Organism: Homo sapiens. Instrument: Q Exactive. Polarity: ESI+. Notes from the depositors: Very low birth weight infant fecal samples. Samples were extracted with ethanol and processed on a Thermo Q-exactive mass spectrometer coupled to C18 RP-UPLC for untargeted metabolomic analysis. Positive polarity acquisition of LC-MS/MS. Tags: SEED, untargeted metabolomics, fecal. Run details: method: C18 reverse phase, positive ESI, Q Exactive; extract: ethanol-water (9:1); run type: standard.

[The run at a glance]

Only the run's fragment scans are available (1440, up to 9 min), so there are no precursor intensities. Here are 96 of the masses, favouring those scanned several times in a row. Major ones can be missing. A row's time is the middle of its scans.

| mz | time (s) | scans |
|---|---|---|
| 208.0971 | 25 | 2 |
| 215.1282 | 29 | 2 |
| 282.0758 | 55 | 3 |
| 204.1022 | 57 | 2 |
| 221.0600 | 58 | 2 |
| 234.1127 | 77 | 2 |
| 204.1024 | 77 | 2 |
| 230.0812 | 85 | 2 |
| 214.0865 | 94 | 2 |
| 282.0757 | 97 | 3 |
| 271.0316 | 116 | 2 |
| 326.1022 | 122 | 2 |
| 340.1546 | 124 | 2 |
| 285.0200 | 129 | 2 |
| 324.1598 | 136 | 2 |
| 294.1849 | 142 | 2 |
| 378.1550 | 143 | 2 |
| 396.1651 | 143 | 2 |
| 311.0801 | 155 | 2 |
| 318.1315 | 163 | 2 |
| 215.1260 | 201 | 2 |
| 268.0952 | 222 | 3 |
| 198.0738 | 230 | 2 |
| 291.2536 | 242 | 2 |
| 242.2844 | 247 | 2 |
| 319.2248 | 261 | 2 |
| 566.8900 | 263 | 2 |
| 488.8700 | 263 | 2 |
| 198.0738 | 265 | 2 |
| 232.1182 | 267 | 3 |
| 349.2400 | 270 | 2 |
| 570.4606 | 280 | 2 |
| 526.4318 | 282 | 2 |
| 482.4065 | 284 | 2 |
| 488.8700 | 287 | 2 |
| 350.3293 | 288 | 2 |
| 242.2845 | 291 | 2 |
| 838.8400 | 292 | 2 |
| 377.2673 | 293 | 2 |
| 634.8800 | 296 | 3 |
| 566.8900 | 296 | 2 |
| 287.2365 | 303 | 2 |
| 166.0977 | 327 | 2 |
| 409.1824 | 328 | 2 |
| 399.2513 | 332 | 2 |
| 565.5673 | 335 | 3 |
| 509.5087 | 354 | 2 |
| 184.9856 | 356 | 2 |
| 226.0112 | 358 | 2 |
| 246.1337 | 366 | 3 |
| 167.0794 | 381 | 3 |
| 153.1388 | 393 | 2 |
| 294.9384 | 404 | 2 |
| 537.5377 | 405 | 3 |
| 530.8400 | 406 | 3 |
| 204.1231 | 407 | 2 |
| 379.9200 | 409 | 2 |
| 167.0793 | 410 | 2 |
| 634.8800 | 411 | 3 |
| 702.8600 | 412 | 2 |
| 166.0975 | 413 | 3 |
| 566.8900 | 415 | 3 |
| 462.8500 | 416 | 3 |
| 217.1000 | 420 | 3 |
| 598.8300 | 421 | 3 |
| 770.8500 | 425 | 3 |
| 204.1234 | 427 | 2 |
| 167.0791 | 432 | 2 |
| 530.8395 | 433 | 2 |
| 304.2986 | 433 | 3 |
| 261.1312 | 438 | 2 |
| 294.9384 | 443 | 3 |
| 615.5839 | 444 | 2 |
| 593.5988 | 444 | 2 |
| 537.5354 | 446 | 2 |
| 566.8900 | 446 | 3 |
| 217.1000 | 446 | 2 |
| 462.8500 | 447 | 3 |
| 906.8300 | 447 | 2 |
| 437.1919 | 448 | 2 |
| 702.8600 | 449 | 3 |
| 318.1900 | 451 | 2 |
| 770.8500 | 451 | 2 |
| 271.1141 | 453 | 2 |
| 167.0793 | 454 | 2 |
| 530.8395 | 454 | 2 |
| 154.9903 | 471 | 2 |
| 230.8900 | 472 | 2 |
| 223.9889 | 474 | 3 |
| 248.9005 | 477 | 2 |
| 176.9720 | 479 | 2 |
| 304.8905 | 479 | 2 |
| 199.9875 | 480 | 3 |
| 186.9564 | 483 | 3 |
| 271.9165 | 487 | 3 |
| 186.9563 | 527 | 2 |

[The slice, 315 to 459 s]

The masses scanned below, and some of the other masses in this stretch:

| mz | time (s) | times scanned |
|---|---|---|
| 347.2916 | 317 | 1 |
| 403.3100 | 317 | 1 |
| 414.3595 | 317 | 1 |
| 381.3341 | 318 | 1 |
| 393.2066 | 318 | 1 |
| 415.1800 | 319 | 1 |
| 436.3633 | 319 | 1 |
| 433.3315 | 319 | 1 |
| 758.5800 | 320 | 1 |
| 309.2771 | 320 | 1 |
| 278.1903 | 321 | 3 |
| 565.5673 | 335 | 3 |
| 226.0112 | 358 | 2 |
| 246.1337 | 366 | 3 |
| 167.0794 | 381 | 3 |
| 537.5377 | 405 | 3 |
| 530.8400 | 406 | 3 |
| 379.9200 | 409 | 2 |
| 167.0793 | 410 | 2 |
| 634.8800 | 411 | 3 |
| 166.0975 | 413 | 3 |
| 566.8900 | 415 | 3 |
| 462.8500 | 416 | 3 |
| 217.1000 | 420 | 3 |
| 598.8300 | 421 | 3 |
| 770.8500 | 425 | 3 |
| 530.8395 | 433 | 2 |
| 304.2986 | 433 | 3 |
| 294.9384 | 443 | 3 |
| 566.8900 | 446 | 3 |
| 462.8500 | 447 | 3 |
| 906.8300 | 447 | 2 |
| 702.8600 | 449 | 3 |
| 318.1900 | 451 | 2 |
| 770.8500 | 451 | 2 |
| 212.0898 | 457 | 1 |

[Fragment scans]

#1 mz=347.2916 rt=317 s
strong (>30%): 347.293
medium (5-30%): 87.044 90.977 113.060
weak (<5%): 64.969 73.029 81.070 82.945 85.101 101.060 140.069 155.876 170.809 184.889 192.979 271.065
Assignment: Ion formula C21H40NaO2+; adduct and structure open. Another ion of the same compound would help confirm this.

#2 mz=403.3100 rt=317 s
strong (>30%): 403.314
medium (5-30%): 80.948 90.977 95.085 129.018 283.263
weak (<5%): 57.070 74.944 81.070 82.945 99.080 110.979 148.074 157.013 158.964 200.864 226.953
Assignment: Low-mass fragments fit 95.085 C7H11+, 81.070 C6H9+, 57.070 C4H9+.

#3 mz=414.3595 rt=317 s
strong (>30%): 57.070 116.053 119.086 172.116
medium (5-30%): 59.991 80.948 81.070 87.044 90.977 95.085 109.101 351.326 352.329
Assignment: Tentative composition C24H48NO4+. Much of the strong signal is not assigned to this ion.

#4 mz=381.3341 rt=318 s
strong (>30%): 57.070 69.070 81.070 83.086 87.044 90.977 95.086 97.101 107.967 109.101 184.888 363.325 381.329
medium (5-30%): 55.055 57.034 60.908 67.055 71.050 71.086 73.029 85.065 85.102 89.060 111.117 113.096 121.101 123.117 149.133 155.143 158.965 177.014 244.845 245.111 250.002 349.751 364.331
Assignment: Precursor loses H2O to 363.325. Formula candidates: C24H45O3+ 0.69. If C24H45O3+: peaks explained: 363.325 C24H43O2+, 155.143 C10H19O+, 149.133 C11H17+, 123.117 C9H15+, 121.101 C9H13+, 113.096 C7H13O+, 111.117 C8H15+, 109.101 C8H13+, 97.101 C7H13+, 95.086 C7H11+, 87.044 C4H7O2+, 85.102 C6H13+, 85.065 C5H9O+, 83.086 C6H11+, 81.070 C6H9+, 73.029 C3H5O2+, 71.086 C5H11+, 71.050 C4H7O+, 69.070 C5H9+, 67.055 C5H7+, 57.070 C4H9+, 57.034 C3H5O+, 55.055 C4H7+.

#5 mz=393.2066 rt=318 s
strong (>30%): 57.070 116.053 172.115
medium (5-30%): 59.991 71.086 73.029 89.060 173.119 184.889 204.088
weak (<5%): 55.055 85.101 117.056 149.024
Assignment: Ion C18H37N2OS3+, likely [M+H]+ of C18H36N2OS3; structure open. This scan alone may not settle the call.
Candidates for C18H36N2OS3 [M+H]+, with the chance of each:
- CCCCN(CCCC)C(=O)SSC(=S)N(CCCC)CCCC (in silico): 0.13
- something else: 0.87
Peak assignments:
- 55.055 = C4H7+
- 57.070 = C4H9+
- 59.991 = CH2NS+
- 71.086 = C5H11+
- 85.101 = C6H13+
- 116.053 = C5H10NS+
- 172.115 = C9H18NS+
- 204.088 = C9H18NS2+ (C9H19NOS lost)

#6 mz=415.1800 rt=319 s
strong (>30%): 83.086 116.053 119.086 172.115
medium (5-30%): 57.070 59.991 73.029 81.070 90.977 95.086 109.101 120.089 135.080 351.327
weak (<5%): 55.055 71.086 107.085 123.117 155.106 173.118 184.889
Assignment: Low-mass fragments fit 119.086 C9H11+, 109.101 C8H13+, 95.086 C7H11+, 83.086 C6H11+, 81.070 C6H9+, 73.029 C3H5O2+, 57.070 C4H9+. Formula candidates: C21H27N4O3S+ 0.25.

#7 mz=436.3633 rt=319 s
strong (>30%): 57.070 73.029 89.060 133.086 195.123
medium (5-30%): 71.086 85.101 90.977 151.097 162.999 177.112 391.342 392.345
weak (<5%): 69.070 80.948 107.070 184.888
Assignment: Ion C23H50NO6+, likely [M+NH4]+ of C23H46O6; structure open. Likely class: Carboxylic acids and derivatives.
Candidates for C23H46O6 [M+NH4]+, with the chance of each:
- CCCCCCCCCCCCCCOCCOCCOCCOCCOC=O (in silico): 0.21
- something else: 0.79
Peak assignments:
- 57.070 = C4H9+
- 69.070 = C5H9+
- 71.086 = C5H11+
- 73.029 = C3H5O2+
- 85.101 = C6H13+
- 107.070 = C4H11O3+
- 151.097 = C6H15O4+
- 195.123 = C8H19O5+
- 391.342 = C22H47O5+ (CH3NO lost)

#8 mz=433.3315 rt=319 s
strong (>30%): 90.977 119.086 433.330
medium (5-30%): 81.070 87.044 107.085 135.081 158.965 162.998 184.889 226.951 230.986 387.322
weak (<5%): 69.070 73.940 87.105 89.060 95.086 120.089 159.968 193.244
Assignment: Tentative composition C27H45O4+. This scan alone may not settle the call.
Peak assignments:
- 69.070 = C5H9+
- 81.070 = C6H9+
- 87.044 = C4H7O2+
- 95.086 = C7H11+
- 107.085 = C8H11+
- 119.086 = C9H11+
- 135.081 = C9H11O+
- 433.330 = C27H45O4+ precursor

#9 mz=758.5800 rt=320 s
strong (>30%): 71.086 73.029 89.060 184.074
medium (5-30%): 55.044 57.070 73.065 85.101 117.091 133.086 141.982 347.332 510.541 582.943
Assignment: Low-mass fragments fit 89.060 C4H9O2+, 85.101 C6H13+, 73.065 C4H9O+, 73.029 C3H5O2+, 71.086 C5H11+, 57.070 C4H9+.

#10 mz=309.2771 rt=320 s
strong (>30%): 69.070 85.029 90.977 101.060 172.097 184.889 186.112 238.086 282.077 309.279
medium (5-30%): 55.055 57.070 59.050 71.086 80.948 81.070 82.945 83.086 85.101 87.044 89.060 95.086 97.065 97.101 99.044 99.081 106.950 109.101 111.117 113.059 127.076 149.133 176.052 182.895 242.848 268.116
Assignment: Tentative composition C20H37O2+.

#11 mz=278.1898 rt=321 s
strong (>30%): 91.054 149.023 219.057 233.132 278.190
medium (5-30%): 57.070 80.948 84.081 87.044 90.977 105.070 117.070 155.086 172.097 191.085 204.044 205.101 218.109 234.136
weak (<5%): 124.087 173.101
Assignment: Ion formula C20H24N+; adduct and structure open. Likely class: Dibenzocycloheptenes.
Peak assignments:
- 57.070 = C4H9+
- 84.081 = C5H10N+ (C15H14 lost)
- 91.054 = C7H7+ (C13H17N lost)
- 105.070 = C8H9+ (C12H15N lost)
- 117.070 = C9H9+ (C11H15N lost)
- 155.086 = C12H11+ (C8H13N lost)
- 191.085 = C15H11+ (C5H13N lost)
- 205.101 = C16H13+ (C4H11N lost)
- 218.109 = C17H14+•
- 233.132 = C18H17+ (C2H7N lost)
- 278.190 = C20H24N+ precursor

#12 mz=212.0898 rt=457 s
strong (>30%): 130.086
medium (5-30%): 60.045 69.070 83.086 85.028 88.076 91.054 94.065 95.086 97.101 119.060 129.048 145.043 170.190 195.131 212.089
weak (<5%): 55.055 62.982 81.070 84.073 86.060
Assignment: Ion C8H15NNaO4+, likely [M+Na]+ of C8H15NO4; structure open. Likely class: Carboxylic acids and derivatives. Another ion of the same compound would help confirm this.
Peak assignments:
- 55.055 = C4H7+ (C4H8NNaO4 lost)
- 60.045 = C2H6NO+ (C6H9NaO3 lost)
- 69.070 = C5H9+ (C3H6NNaO4 lost)
- 81.070 = C6H9+ (C2H6NNaO4 lost)
- 83.086 = C6H11+ (C2H4NNaO4 lost)
- 85.028 = C4H5O2+ (C4H10NNaO2 lost)
- 86.060 = C4H8NO+ (C4H7NaO3 lost)
- 88.076 = C4H10NO+ (C4H5NaO3 lost)
- 91.054 = C7H7+
- 94.065 = C6H8N+
- 95.086 = C7H11+ (CH4NNaO4 lost)
- 97.101 = C7H13+ (CH2NNaO4 lost)
- 130.086 = C6H12NO2+ (C2H3NaO2 lost)
- 212.089 = C8H15NNaO4+ precursor

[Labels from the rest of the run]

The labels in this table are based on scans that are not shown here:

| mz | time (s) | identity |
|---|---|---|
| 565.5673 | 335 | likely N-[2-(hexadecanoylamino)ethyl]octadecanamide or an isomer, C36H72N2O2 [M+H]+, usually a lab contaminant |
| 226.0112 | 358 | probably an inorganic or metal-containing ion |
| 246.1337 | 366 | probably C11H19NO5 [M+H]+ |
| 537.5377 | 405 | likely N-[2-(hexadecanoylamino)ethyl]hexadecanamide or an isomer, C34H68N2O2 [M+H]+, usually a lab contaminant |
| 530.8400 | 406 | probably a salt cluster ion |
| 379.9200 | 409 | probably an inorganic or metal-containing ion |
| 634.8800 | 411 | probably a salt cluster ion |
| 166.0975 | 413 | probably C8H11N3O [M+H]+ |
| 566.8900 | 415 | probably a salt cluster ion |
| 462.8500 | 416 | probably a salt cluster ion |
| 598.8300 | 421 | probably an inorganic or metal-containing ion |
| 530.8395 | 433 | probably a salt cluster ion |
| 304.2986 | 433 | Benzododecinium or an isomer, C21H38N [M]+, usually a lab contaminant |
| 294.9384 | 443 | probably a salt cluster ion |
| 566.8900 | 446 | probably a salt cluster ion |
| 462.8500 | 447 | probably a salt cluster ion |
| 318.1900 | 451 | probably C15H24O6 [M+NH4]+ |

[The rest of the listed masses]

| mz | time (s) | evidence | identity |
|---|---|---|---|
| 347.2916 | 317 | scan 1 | probably C21H40NaO2+ |
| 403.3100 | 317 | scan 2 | unassigned |
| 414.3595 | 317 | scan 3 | tentatively C24H48NO4+ (the spectrum may be mixed) |
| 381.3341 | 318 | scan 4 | unassigned |
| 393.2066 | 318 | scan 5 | probably C18H36N2OS3 [M+H]+ |
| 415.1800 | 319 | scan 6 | unassigned |
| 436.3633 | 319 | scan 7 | probably C23H46O6 [M+NH4]+ |
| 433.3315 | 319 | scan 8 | tentatively C27H45O4+ |
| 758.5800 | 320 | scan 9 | unassigned |
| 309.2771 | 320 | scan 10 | tentatively C20H37O2+ |
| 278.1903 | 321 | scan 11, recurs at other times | C20H24N+ (perhaps background, or a peak's tail) |
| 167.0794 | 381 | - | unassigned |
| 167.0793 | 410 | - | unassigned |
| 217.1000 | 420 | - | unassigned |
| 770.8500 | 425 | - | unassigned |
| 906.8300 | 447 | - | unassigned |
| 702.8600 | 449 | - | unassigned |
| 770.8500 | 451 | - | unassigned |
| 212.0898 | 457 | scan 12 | probably C8H15NO4 [M+Na]+ |